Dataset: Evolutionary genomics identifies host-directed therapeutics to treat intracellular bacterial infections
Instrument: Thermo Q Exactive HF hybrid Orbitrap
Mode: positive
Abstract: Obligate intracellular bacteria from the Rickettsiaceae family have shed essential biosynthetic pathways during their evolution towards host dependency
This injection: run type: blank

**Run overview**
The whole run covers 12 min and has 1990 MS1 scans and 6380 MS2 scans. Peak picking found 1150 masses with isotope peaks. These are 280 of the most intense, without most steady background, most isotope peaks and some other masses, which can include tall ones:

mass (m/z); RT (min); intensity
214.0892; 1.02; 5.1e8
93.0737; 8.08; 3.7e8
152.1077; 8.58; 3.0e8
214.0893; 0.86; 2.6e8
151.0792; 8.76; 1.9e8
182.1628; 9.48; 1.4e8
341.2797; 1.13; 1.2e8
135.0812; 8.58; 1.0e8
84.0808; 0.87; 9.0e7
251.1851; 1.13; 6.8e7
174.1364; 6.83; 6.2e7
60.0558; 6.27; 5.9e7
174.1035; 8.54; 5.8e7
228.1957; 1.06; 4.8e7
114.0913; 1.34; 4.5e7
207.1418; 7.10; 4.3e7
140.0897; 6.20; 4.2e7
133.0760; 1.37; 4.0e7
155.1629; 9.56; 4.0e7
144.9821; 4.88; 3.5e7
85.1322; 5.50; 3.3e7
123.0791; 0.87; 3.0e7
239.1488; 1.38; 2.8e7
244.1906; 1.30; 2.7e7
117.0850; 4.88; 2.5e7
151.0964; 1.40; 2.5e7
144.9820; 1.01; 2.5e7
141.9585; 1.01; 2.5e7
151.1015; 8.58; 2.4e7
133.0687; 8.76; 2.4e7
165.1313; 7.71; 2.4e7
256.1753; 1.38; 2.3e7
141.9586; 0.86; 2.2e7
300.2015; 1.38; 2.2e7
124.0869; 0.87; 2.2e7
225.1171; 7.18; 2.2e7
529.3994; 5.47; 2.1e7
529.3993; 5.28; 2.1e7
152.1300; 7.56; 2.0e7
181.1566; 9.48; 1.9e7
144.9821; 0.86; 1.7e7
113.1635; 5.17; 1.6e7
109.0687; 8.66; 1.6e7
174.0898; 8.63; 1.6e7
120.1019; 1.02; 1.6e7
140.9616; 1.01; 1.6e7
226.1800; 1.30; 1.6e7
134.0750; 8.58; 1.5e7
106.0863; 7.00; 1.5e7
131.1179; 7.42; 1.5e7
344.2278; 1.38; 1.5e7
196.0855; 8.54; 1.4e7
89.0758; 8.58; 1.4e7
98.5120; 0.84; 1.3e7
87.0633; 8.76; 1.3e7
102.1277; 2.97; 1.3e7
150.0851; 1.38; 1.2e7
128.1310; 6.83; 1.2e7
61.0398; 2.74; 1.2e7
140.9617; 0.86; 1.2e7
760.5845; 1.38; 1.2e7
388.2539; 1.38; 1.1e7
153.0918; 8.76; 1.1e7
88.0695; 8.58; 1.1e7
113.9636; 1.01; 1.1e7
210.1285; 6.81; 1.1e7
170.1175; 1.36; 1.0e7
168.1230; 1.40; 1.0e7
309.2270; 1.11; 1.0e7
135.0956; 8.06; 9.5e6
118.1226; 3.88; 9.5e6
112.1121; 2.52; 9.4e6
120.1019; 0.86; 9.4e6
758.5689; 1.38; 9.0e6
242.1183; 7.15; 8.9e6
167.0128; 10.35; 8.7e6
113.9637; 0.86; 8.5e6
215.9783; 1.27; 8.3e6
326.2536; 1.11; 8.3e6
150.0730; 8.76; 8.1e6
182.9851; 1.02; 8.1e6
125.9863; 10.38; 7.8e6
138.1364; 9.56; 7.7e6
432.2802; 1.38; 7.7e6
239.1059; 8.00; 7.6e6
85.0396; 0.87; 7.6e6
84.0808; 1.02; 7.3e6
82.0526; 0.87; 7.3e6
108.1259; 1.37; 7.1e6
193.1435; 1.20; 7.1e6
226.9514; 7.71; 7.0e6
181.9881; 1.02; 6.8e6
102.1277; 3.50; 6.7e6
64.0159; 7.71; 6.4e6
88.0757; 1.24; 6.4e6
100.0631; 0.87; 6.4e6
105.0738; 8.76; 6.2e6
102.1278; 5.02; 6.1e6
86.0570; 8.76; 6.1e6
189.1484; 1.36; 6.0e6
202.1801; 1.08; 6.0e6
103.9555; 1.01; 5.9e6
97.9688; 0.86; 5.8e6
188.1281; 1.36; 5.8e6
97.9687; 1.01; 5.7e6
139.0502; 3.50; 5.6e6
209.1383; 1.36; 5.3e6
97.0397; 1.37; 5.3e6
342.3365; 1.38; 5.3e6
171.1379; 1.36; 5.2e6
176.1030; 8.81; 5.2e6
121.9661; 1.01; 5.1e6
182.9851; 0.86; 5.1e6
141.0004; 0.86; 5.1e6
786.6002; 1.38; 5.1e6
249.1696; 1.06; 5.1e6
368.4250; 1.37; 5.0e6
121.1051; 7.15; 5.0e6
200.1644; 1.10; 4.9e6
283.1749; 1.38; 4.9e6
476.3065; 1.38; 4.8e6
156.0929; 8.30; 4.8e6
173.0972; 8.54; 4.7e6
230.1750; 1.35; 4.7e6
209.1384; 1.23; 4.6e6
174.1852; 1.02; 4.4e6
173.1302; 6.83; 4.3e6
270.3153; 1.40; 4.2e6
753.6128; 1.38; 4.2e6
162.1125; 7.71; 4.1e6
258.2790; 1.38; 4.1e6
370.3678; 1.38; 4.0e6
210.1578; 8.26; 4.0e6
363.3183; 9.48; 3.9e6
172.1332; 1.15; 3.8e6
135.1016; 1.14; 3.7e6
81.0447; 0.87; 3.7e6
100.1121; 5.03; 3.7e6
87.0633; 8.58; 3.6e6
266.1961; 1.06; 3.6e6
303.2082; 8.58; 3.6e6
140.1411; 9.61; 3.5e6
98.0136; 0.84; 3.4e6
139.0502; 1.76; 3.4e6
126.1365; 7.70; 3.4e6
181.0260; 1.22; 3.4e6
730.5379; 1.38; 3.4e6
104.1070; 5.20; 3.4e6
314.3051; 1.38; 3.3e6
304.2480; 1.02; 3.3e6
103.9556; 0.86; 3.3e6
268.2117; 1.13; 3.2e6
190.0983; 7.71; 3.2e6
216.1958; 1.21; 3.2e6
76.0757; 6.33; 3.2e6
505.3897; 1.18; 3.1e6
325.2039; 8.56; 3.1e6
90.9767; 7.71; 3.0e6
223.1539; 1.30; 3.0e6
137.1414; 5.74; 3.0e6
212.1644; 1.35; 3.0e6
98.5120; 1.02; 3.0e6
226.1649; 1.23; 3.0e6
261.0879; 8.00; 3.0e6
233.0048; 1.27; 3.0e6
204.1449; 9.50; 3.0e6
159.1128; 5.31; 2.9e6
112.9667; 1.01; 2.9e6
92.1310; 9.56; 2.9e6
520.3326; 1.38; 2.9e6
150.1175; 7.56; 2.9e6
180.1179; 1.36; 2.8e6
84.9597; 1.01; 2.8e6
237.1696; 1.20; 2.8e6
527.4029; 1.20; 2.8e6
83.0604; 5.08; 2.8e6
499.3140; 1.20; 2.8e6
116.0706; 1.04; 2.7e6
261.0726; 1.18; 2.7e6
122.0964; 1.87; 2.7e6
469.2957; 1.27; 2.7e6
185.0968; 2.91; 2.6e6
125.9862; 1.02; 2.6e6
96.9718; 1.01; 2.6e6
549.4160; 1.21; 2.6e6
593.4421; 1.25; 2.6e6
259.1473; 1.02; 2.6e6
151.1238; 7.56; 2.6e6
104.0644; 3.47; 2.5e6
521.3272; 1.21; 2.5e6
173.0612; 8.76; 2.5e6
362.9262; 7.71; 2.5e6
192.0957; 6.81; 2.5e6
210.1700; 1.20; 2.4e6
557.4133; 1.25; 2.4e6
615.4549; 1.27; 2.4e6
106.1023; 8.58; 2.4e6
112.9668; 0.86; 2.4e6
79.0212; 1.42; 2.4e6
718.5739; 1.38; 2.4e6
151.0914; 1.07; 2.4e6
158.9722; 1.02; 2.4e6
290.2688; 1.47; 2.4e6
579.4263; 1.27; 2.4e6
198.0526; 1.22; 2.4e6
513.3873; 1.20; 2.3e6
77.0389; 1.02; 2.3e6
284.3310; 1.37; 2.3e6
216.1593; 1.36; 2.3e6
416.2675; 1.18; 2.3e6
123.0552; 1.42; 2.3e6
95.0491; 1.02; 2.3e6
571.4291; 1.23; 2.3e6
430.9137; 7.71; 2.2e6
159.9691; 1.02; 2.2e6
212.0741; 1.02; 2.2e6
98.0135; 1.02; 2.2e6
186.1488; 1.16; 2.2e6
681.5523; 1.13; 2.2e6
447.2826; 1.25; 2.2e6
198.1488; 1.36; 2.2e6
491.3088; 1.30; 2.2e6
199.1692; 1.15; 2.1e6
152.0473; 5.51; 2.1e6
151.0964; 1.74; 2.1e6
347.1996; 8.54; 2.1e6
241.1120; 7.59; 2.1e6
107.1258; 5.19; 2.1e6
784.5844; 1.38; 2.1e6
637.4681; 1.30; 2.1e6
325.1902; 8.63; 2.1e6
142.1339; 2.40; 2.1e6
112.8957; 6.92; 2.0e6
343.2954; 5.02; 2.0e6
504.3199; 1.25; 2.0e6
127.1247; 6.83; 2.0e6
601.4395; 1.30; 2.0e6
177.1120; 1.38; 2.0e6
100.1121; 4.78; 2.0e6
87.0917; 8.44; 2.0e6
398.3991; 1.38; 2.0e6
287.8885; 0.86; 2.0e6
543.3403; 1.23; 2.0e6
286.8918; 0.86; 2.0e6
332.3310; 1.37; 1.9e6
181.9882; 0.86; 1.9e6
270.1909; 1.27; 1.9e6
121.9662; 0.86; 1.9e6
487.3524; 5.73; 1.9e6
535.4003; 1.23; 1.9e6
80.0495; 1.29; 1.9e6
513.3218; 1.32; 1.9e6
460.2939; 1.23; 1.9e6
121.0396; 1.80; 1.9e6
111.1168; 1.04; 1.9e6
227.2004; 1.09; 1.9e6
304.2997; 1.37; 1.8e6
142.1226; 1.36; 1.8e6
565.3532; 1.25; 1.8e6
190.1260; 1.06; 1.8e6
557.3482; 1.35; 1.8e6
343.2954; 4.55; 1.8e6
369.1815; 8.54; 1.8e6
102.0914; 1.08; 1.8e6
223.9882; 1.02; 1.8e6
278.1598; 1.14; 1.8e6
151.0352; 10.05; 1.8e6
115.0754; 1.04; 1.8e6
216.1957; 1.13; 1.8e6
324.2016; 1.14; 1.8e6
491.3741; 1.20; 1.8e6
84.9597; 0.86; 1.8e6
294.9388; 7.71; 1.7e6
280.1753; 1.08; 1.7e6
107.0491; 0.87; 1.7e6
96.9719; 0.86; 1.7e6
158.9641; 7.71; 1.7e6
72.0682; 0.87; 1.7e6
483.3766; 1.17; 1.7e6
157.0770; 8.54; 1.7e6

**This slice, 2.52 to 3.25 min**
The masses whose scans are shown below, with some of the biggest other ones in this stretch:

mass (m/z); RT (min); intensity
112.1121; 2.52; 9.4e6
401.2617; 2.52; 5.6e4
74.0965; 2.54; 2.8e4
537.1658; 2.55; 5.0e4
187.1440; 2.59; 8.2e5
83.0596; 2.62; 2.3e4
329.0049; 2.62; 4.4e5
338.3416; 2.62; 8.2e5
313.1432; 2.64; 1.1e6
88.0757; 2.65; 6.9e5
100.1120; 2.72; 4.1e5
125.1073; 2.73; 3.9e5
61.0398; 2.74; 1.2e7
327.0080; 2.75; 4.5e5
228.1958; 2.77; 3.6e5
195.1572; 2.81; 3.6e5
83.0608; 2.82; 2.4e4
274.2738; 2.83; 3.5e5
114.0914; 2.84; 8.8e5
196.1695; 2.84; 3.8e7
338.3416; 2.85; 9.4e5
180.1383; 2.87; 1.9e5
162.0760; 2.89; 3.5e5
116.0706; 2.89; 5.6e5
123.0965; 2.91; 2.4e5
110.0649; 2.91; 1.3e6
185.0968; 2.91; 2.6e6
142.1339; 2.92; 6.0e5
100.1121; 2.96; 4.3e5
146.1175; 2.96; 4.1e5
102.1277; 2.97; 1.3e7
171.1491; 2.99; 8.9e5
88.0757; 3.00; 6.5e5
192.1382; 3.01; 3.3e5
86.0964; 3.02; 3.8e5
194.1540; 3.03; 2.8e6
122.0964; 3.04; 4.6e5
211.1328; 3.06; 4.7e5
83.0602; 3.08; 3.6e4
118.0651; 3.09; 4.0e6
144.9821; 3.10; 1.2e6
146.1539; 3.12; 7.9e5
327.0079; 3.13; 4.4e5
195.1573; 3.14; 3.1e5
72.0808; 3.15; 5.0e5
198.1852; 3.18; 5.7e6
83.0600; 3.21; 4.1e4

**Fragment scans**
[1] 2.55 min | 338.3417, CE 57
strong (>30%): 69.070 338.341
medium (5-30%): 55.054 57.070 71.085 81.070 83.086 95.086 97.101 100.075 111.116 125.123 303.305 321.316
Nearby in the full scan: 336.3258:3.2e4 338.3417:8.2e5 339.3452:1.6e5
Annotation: A weak lead: FA 22:1 amide, C22H43NO, [M+H]+. This scan alone may not settle the call.
Peak assignments: m/z 55.054 C4H7+; m/z 57.070 C4H9+; m/z 69.070 C5H9+; m/z 71.085 C5H11+; m/z 81.070 C6H9+; m/z 83.086 C6H11+; m/z 95.086 C7H11+; m/z 97.101 C7H13+; m/z 100.075 C5H10NO+; m/z 111.116 C8H15+; m/z 303.305 C22H39+ (H2O + NH3 lost); m/z 338.341 precursor

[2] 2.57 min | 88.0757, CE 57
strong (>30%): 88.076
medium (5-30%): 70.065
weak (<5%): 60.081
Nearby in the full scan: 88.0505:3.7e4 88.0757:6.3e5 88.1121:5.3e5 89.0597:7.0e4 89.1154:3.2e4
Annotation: Likely formula C4H9NO ([M+H]+, ion C4H10NO+). The spectrum may be mixed.
Ranked candidates for C4H9NO [M+H]+: 2-(1-Aziridinyl)ethanol, OCCN1CC1 (3%); (1-methylaziridin-2-yl)methanol, CN1CC1CO (3%); 3-aminobut-3-en-2-ol, C=C(N)C(C)O (3%); 2-aminobut-3-en-2-ol, C=CC(C)(N)O (3%); 2-(methylamino)prop-2-en-1-ol, C=C(CO)NC (3%); something else (85%)
Peak assignments: m/z 60.081 C3H10N+ (CO lost); m/z 70.065 C4H8N+ (H2O lost); m/z 88.076 precursor

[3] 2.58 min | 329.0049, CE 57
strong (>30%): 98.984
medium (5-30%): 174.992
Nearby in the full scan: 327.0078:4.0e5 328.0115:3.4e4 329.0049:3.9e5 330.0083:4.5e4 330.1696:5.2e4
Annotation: Ion formula C9H19Cl3O4P+; adduct and structure open. What was isolated is the M+2 isotope of that ion.

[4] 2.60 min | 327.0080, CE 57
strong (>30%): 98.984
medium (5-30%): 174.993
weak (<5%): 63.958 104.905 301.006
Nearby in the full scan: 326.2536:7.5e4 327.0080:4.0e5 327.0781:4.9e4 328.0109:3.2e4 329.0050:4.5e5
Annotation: [M+H]+ of C9H18Cl3O4P; a weak lead is Tris(1-chloro-2-propyl)phosphate, CC(CCl)OP(=O)(OC(C)CCl)OC(C)CCl or something close to it.
Ranked candidates for C9H18Cl3O4P [M+H]+: Tris(1-chloro-2-propyl)phosphate, CC(CCl)OP(=O)(OC(C)CCl)OC(C)CCl (40%); Tris(2-chloropropyl) phosphate, CC(Cl)COP(=O)(OCC(C)Cl)OCC(C)Cl (11%); something else (49%)

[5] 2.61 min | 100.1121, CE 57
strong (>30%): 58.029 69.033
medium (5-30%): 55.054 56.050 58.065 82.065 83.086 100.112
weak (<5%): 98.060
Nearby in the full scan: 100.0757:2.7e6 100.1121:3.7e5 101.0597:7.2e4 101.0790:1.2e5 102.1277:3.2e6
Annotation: Likely formula C6H13N ([M+H]+, ion C6H14N+). The spectrum may be mixed.

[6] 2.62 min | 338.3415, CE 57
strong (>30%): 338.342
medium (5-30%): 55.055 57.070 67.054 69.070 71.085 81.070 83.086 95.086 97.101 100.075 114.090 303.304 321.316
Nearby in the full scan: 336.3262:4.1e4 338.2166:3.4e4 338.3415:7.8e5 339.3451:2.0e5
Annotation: A weak lead: FA 22:1 amide, C22H43NO, [M+H]+.
Peak assignments: m/z 55.055 C4H7+; m/z 57.070 C4H9+; m/z 67.054 C5H7+; m/z 69.070 C5H9+; m/z 71.085 C5H11+; m/z 81.070 C6H9+; m/z 83.086 C6H11+; m/z 95.086 C7H11+; m/z 97.101 C7H13+; m/z 100.075 C5H10NO+; m/z 321.316 C22H41O+ (NH3 lost); m/z 338.342 precursor

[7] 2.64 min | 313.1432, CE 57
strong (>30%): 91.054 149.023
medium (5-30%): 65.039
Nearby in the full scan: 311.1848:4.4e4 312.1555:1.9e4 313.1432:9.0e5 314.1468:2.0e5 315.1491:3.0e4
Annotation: [M+H]+ of C19H20O4; probably Benzyl butyl phthalate, CCCCOC(=O)c1ccccc1C(=O)OCc1ccccc1 or a near isomer. Class: Benzene and substituted derivatives.
Peak assignments: m/z 65.039 C5H5+; m/z 91.054 C7H7+; m/z 149.023 C8H5O3+

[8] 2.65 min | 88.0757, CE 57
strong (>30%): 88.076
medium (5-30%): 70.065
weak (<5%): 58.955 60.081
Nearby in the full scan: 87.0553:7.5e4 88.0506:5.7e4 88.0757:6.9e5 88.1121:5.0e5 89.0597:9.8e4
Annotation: Likely formula C4H9NO ([M+H]+, ion C4H10NO+).
Ranked candidates for C4H9NO [M+H]+: Morpholine, C1COCCN1 (17%); 2-(1-Aziridinyl)ethanol, OCCN1CC1 (16%); something else (67%)
Peak assignments: m/z 60.081 C3H10N+ (CO lost); m/z 70.065 C4H8N+ (H2O lost); m/z 88.076 precursor

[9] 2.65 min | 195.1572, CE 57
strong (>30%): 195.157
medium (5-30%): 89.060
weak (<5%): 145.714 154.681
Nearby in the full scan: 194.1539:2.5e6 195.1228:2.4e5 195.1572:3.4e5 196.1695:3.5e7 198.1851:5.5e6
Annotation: Ion formula C12H20NO+; adduct and structure open. What was isolated is the M+1 isotope of that ion.

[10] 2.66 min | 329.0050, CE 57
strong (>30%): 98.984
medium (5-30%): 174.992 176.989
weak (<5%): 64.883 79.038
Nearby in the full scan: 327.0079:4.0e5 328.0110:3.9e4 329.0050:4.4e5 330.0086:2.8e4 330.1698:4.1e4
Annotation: Ion formula C9H19Cl3O4P+; adduct and structure open. What was isolated is the M+2 isotope of that ion.

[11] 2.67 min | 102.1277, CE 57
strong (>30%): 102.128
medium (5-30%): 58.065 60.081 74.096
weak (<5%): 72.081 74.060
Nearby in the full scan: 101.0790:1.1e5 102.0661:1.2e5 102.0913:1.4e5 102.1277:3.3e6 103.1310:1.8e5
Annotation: [M+H]+ of C6H15N, probably Triethylamine, CCN(CC)CC.
Ranked candidates for C6H15N [M+H]+: Triethylamine, CCN(CC)CC (75%); something else (25%)
Peak assignments: m/z 58.065 C3H8N+ (C3H8 lost); m/z 60.081 C3H10N+ (C3H6 lost); m/z 72.081 C4H10N+ (C2H6 lost); m/z 74.096 C4H12N+ (C2H4 lost); m/z 102.128 precursor

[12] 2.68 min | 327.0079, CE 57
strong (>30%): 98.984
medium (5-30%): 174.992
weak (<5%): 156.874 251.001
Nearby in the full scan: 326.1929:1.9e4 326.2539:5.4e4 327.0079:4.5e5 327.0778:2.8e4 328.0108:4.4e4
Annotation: Tentative composition C9H19Cl3O4P+.
Ranked candidates for C9H18Cl3O4P [M+H]+: Tris(2-chloropropyl) phosphate, CC(Cl)COP(=O)(OCC(C)Cl)OCC(C)Cl (38%); Tris(1-chloro-2-propyl)phosphate, CC(CCl)OP(=O)(OC(C)CCl)OC(C)CCl (17%); bis(1-chloropropan-2-yl) 2-chloropropyl phosphate, CC(Cl)COP(=O)(OC(C)CCl)OC(C)CCl (6%); 1-chloropropan-2-yl bis(2-chloropropyl) phosphate, CC(Cl)COP(=O)(OCC(C)Cl)OC(C)CCl (4%); Tris(3-chloropropyl) phosphate, O=P(OCCCCl)(OCCCCl)OCCCCl (4%); something else (31%)

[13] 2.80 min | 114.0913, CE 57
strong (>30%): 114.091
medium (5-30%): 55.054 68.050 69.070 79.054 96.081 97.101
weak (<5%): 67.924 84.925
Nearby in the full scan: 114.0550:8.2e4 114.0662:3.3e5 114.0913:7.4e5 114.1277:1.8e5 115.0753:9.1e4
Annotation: Likely formula C6H11NO ([M+H]+, ion C6H12NO+).
Ranked candidates for C6H11NO [M+H]+: Caprolactam, OC1=NCCCCC1 (38%); something else (62%)
Peak assignments: m/z 55.054 C4H7+ (C2H5NO lost); m/z 68.050 C4H6N+ (C2H6O lost); m/z 69.070 C5H9+ (CH3NO lost); m/z 79.054 C6H7+ (H2O + NH3 lost); m/z 96.081 C6H10N+ (H2O lost); m/z 114.091 precursor

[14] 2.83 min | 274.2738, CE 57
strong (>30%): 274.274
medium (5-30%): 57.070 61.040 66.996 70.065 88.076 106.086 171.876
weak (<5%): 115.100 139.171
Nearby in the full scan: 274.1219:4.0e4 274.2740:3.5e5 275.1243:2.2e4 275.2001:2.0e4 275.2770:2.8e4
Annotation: Ion formula C16H36NO2+; adduct and structure open.
Peak assignments: m/z 57.070 C4H9+; m/z 70.065 C4H8N+; m/z 88.076 C4H10NO+; m/z 106.086 C4H12NO2+; m/z 274.274 precursor

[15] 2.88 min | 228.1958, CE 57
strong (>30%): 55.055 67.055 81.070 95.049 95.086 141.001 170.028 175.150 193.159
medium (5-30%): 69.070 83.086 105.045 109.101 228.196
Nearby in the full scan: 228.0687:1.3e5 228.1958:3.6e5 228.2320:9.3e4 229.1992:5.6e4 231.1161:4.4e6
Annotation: Ion formula C13H26NO2+; adduct and structure open.
Peak assignments: m/z 55.055 C4H7+; m/z 67.055 C5H7+; m/z 69.070 C5H9+; m/z 81.070 C6H9+; m/z 83.086 C6H11+; m/z 95.049 C6H7O+; m/z 95.086 C7H11+; m/z 109.101 C8H13+; m/z 193.159 C13H21O+ (H2O + NH3 lost); m/z 228.196 precursor

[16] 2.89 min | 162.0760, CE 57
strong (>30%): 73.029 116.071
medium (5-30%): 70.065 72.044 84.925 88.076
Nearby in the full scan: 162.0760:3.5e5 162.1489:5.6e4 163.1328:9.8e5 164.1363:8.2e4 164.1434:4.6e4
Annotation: Likely formula C6H11NO4 ([M+H]+, ion C6H12NO4+).
Peak assignments: m/z 70.065 C4H8N+ (C2H4O4 lost); m/z 72.044 C3H6NO+ (C3H6O3 lost); m/z 73.029 C3H5O2+ (C3H7NO2 lost); m/z 88.076 C4H10NO+ (C2H2O3 lost); m/z 116.071 C5H10NO2+ (CH2O2 lost)

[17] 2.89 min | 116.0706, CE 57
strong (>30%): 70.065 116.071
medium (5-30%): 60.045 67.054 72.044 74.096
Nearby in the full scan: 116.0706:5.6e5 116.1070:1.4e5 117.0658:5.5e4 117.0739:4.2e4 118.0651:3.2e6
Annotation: Likely formula C5H9NO2 ([M+H]+, ion C5H10NO2+). Class: Carboxylic acids and derivatives.
Ranked candidates for C5H9NO2 [M+H]+: Proline, O=C(O)C1CCCN1 (18%); something else (82%)
Peak assignments: m/z 60.045 C2H6NO+ (C3H4O lost); m/z 70.065 C4H8N+ (CH2O2 lost); m/z 72.044 C3H6NO+ (C2H4O lost); m/z 116.071 precursor

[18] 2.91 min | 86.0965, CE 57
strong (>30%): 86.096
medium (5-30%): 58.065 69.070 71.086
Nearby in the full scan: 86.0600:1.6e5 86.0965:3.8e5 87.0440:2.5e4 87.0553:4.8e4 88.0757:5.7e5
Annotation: Ion formula C5H12N+; adduct and structure open. Possibly formed in the source.
Peak assignments: m/z 58.065 C3H8N+ (C2H4 lost); m/z 69.070 C5H9+ (NH3 lost); m/z 86.096 precursor

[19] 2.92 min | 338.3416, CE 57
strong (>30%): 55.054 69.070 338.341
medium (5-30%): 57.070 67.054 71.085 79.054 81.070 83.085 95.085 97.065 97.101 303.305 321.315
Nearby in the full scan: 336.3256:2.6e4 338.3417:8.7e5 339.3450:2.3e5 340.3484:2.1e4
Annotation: Ion formula C22H44NO+; adduct and structure open.
Peak assignments: m/z 55.054 C4H7+; m/z 57.070 C4H9+; m/z 67.054 C5H7+; m/z 69.070 C5H9+; m/z 71.085 C5H11+; m/z 79.054 C6H7+; m/z 81.070 C6H9+; m/z 83.085 C6H11+; m/z 95.085 C7H11+; m/z 97.065 C6H9O+; m/z 97.101 C7H13+; m/z 303.305 C22H39+ (H2O + NH3 lost); m/z 321.315 C22H41O+ (NH3 lost); m/z 338.341 precursor

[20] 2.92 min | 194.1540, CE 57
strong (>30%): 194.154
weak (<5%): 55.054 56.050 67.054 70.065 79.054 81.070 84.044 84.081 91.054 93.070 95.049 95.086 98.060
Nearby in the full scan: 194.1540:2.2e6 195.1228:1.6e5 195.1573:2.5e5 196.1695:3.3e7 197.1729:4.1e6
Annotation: Likely formula C12H19NO ([M+H]+, ion C12H20NO+).
Ranked candidates for C12H19NO [M+H]+: 1-azatricyclo[7.3.1.05,13]tridecan-2-one, O=C1CCC2CCCC3CCCN1C32 (15%); 4-methyl-9-azatricyclo[7.3.0.03,5]dodecan-8-one, CC1C2CCC(=O)N3CCCC3CC12 (6%); C=CCC1CCCC(=O)N2CCCC12 (5%); something else (74%)
Peak assignments: m/z 55.054 C4H7+; m/z 56.050 C3H6N+; m/z 67.054 C5H7+; m/z 70.065 C4H8N+; m/z 79.054 C6H7+; m/z 81.070 C6H9+; m/z 84.044 C4H6NO+; m/z 84.081 C5H10N+; m/z 91.054 C7H7+; m/z 93.070 C7H9+; m/z 95.049 C6H7O+ (C6H13N lost); m/z 95.086 C7H11+ (C5H9NO lost); m/z 98.060 C5H8NO+ (C7H12 lost); m/z 194.154 precursor

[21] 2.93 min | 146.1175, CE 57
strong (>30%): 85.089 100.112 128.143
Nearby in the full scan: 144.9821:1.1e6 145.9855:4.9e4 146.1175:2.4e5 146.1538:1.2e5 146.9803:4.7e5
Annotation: Ion formula C7H16NO2+; adduct and structure open.
Peak assignments: m/z 100.112 C6H14N+ (CH2O2 lost)

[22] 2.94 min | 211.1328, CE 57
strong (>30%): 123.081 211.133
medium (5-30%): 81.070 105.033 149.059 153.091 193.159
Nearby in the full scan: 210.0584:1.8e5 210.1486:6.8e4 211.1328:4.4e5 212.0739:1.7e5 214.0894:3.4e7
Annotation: Ion formula C12H19O3+; adduct and structure open.
Peak assignments: m/z 81.070 C6H9+; m/z 105.033 C7H5O+; m/z 123.081 C8H11O+ (C4H8O2 lost); m/z 149.059 C9H9O2+; m/z 153.091 C9H13O2+ (C3H6O lost); m/z 211.133 precursor

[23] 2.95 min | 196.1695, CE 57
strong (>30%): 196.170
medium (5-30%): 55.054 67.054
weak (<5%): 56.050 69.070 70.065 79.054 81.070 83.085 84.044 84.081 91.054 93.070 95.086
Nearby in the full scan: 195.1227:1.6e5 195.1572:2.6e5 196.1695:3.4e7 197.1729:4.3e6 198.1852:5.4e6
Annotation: Likely formula C12H21NO ([M+H]+, ion C12H22NO+).
Ranked candidates for C12H21NO [M+H]+: 5-[(E)-oct-1-enyl]pyrrolidin-2-one, CCCCCCC=CC1CCC(=O)N1 (16%); something else (84%)
Peak assignments: m/z 55.054 C4H7+; m/z 56.050 C3H6N+; m/z 67.054 C5H7+; m/z 69.070 C5H9+; m/z 70.065 C4H8N+; m/z 79.054 C6H7+; m/z 81.070 C6H9+; m/z 83.085 C6H11+; m/z 84.044 C4H6NO+; m/z 84.081 C5H10N+; m/z 91.054 C7H7+; m/z 93.070 C7H9+; m/z 95.086 C7H11+; m/z 196.170 precursor

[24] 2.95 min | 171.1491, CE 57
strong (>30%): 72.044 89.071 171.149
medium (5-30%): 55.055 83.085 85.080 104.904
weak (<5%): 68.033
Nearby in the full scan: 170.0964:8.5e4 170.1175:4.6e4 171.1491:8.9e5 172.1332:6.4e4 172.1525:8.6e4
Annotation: Likely formula C9H18N2O ([M+H]+, ion C9H19N2O+).
Ranked candidates for C9H18N2O [M+H]+: 3-Cyclohexyl-1,1-dimethylurea, CN(C)C(=O)NC1CCCCC1 (28%); something else (72%)
Peak assignments: m/z 55.055 C4H7+; m/z 72.044 C3H6NO+ (C6H13N lost); m/z 83.085 C6H11+ (C3H8N2O lost); m/z 89.071 C3H9N2O+ (C6H10 lost); m/z 171.149 precursor

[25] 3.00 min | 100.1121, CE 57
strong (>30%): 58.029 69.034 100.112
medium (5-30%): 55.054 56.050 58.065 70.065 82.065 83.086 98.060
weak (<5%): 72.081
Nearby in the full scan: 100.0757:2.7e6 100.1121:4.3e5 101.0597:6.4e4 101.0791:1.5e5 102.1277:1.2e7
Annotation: Likely formula C6H13N ([M+H]+, ion C6H14N+). The spectrum may be mixed.

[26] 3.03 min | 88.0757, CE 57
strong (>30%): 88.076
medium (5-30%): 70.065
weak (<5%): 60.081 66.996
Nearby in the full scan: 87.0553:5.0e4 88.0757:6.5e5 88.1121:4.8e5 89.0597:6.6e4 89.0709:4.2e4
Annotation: Ion formula C4H10NO+; adduct and structure open.
Peak assignments: m/z 60.081 C3H10N+ (CO lost); m/z 70.065 C4H8N+ (H2O lost); m/z 88.076 precursor

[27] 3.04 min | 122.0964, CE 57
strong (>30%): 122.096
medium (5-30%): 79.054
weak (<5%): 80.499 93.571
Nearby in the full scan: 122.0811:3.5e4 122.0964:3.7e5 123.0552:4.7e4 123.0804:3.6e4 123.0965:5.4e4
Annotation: Ion formula C8H12N+; adduct and structure open. This scan alone may not settle the call.

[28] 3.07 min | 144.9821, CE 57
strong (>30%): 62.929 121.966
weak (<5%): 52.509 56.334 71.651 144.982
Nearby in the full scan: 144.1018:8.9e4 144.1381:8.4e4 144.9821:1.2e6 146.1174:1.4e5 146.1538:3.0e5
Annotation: Likely inorganic or metal-containing ion.

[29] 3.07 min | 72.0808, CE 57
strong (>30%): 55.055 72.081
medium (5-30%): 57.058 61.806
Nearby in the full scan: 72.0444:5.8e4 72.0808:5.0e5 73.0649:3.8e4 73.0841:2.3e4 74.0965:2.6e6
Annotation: Ion formula C4H10N+; adduct and structure open.
Peak assignments: m/z 55.055 C4H7+ (NH3 lost); m/z 72.081 precursor

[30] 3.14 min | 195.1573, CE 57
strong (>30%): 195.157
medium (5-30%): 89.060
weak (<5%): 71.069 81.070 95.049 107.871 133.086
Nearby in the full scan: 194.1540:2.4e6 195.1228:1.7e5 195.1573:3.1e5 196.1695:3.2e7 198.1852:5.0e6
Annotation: Ion formula C12H20NO+; adduct and structure open. What was isolated is the M+1 isotope of that ion.

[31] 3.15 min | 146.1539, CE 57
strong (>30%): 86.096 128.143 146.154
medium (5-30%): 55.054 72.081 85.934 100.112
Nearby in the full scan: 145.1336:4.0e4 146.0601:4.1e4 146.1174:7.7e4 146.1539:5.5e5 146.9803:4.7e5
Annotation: Likely formula C8H19NO ([M+H]+, ion C8H20NO+).
Peak assignments: m/z 55.054 C4H7+; m/z 72.081 C4H10N+ (C4H10O lost); m/z 86.096 C5H12N+ (C3H8O lost); m/z 100.112 C6H14N+ (C2H6O lost); m/z 128.143 C8H18N+ (H2O lost); m/z 146.154 precursor

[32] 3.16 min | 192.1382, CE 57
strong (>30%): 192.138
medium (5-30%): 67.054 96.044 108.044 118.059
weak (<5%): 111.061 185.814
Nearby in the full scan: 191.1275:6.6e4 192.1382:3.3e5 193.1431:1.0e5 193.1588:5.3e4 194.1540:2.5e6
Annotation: Ion formula C12H18NO+; adduct and structure open.
Ranked candidates for C12H17NO [M+H]+: 3-tert-butyl-4-cyclopropyloxypyridine, CC(C)(C)c1cnccc1OC1CC1 (12%); something else (88%)
Peak assignments: m/z 67.054 C5H7+; m/z 96.044 C5H6NO+ (C7H12 lost); m/z 108.044 C6H6NO+ (C6H12 lost); m/z 192.138 precursor

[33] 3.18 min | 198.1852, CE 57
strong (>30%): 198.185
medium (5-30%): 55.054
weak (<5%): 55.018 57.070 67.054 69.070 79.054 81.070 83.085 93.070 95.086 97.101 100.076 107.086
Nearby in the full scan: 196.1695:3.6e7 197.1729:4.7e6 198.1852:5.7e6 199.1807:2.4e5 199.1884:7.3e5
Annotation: Ion formula C12H24NO+; adduct and structure open.
Ranked candidates: Azacyclotridecan-2-one, O=C1CCCCCCCCCCCN1 as [M+H]+ (46%); 5-aminododecanoic acid, CCCCCCCC(N)CCCC(=O)O as [M+H-H2O]+ (3%); something else (51%)
Peak assignments: m/z 55.018 C3H3O+; m/z 55.054 C4H7+; m/z 57.070 C4H9+; m/z 67.054 C5H7+; m/z 69.070 C5H9+; m/z 79.054 C6H7+; m/z 81.070 C6H9+; m/z 83.085 C6H11+; m/z 93.070 C7H9+; m/z 95.086 C7H11+; m/z 97.101 C7H13+; m/z 100.076 C5H10NO+ (C7H14 lost); m/z 107.086 C8H11+; m/z 198.185 precursor

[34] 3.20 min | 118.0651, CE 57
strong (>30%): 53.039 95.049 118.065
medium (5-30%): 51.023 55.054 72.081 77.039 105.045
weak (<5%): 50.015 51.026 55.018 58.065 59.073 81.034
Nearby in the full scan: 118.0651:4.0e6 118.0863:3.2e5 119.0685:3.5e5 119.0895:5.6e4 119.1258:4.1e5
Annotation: Ion formula C8H8N+; adduct and structure open.

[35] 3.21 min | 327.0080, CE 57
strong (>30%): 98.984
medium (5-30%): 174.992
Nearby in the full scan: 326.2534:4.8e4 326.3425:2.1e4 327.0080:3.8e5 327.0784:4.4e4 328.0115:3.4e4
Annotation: [M+H]+ of C9H18Cl3O4P; a weak lead is Tris(1-chloro-2-propyl)phosphate, CC(CCl)OP(=O)(OC(C)CCl)OC(C)CCl or something close to it. Class: Organic phosphoric acids and derivatives.
Ranked candidates for C9H18Cl3O4P [M+H]+: Tris(1-chloro-2-propyl)phosphate, CC(CCl)OP(=O)(OC(C)CCl)OC(C)CCl (40%); Tris(2-chloropropyl) phosphate, CC(Cl)COP(=O)(OCC(C)Cl)OCC(C)Cl (8%); something else (52%)

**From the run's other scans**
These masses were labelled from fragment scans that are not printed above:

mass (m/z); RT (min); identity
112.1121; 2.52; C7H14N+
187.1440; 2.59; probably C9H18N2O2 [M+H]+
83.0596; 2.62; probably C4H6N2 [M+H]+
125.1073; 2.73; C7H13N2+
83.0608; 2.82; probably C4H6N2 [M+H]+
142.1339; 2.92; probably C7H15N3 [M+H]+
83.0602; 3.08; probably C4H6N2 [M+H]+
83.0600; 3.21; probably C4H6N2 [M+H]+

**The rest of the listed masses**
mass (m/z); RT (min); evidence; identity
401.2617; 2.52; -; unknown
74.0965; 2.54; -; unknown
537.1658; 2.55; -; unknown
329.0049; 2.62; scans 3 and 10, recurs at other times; perhaps an isotope peak of C9H19Cl3O4P+ (perhaps background, or a peak's tail)
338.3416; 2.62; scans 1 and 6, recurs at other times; tentatively FA 22:1 amide, C22H43NO [M+H]+, usually a lab contaminant (perhaps background, or a peak's tail)
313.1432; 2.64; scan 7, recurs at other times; likely Benzyl butyl phthalate or an isomer, C19H20O4 [M+H]+, usually a lab contaminant (perhaps background, or a peak's tail)
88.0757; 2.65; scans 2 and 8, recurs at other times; probably C4H9NO [M+H]+ (the spectrum may be mixed) (perhaps background, or a peak's tail)
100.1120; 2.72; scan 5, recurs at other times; probably C6H13N [M+H]+ (the spectrum may be mixed) (perhaps background, or a peak's tail)
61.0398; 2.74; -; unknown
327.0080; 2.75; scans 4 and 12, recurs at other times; tentatively Tris(1-chloro-2-propyl)phosphate or an isomer, C9H18Cl3O4P [M+H]+, usually a lab contaminant (perhaps background, or a peak's tail)
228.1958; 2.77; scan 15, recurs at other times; C13H26NO2+ (perhaps background, or a peak's tail)
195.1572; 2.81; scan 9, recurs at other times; perhaps an isotope peak of C12H20NO+ (perhaps background, or a peak's tail)
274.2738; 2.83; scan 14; C16H36NO2+
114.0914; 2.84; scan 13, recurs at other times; probably C6H11NO [M+H]+ (perhaps background, or a peak's tail)
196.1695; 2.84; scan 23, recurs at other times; probably C12H21NO [M+H]+ (perhaps background, or a peak's tail)
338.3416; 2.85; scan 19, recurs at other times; C22H44NO+ (perhaps background, or a peak's tail)
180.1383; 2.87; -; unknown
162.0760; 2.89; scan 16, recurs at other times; probably C6H11NO4 [M+H]+ (perhaps background, or a peak's tail)
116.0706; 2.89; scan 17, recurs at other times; probably C5H9NO2 [M+H]+ (perhaps background, or a peak's tail)
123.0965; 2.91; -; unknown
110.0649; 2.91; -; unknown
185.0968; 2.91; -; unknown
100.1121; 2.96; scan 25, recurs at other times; probably C6H13N [M+H]+ (the spectrum may be mixed) (perhaps background, or a peak's tail)
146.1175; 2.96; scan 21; C7H16NO2+
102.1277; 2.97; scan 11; likely Triethylamine, C6H15N [M+H]+, usually a lab contaminant
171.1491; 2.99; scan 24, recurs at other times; probably C9H18N2O [M+H]+ (perhaps background, or a peak's tail)
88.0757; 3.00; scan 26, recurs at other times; C4H10NO+ (perhaps background, or a peak's tail)
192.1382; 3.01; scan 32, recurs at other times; C12H18NO+ (perhaps background, or a peak's tail)
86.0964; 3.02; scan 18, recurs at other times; C5H12N+ (perhaps background, or a peak's tail)
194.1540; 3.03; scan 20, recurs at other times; probably C12H19NO [M+H]+ (perhaps background, or a peak's tail)
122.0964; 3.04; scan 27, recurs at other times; probably C8H12N+ (perhaps background, or a peak's tail)
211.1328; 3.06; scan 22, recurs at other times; C12H19O3+ (perhaps background, or a peak's tail)
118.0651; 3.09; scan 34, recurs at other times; probably C8H8N+ (perhaps background, or a peak's tail)
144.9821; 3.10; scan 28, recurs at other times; probably an inorganic or metal-containing ion (perhaps background, or a peak's tail)
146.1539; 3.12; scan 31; probably C8H19NO [M+H]+
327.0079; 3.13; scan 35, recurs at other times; tentatively Tris(1-chloro-2-propyl)phosphate or an isomer, C9H18Cl3O4P [M+H]+, usually a lab contaminant (perhaps background, or a peak's tail)
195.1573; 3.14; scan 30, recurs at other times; perhaps an isotope peak of C12H20NO+ (perhaps background, or a peak's tail)
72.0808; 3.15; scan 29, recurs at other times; C4H10N+ (perhaps background, or a peak's tail)
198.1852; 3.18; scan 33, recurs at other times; C12H24NO+ (perhaps background, or a peak's tail)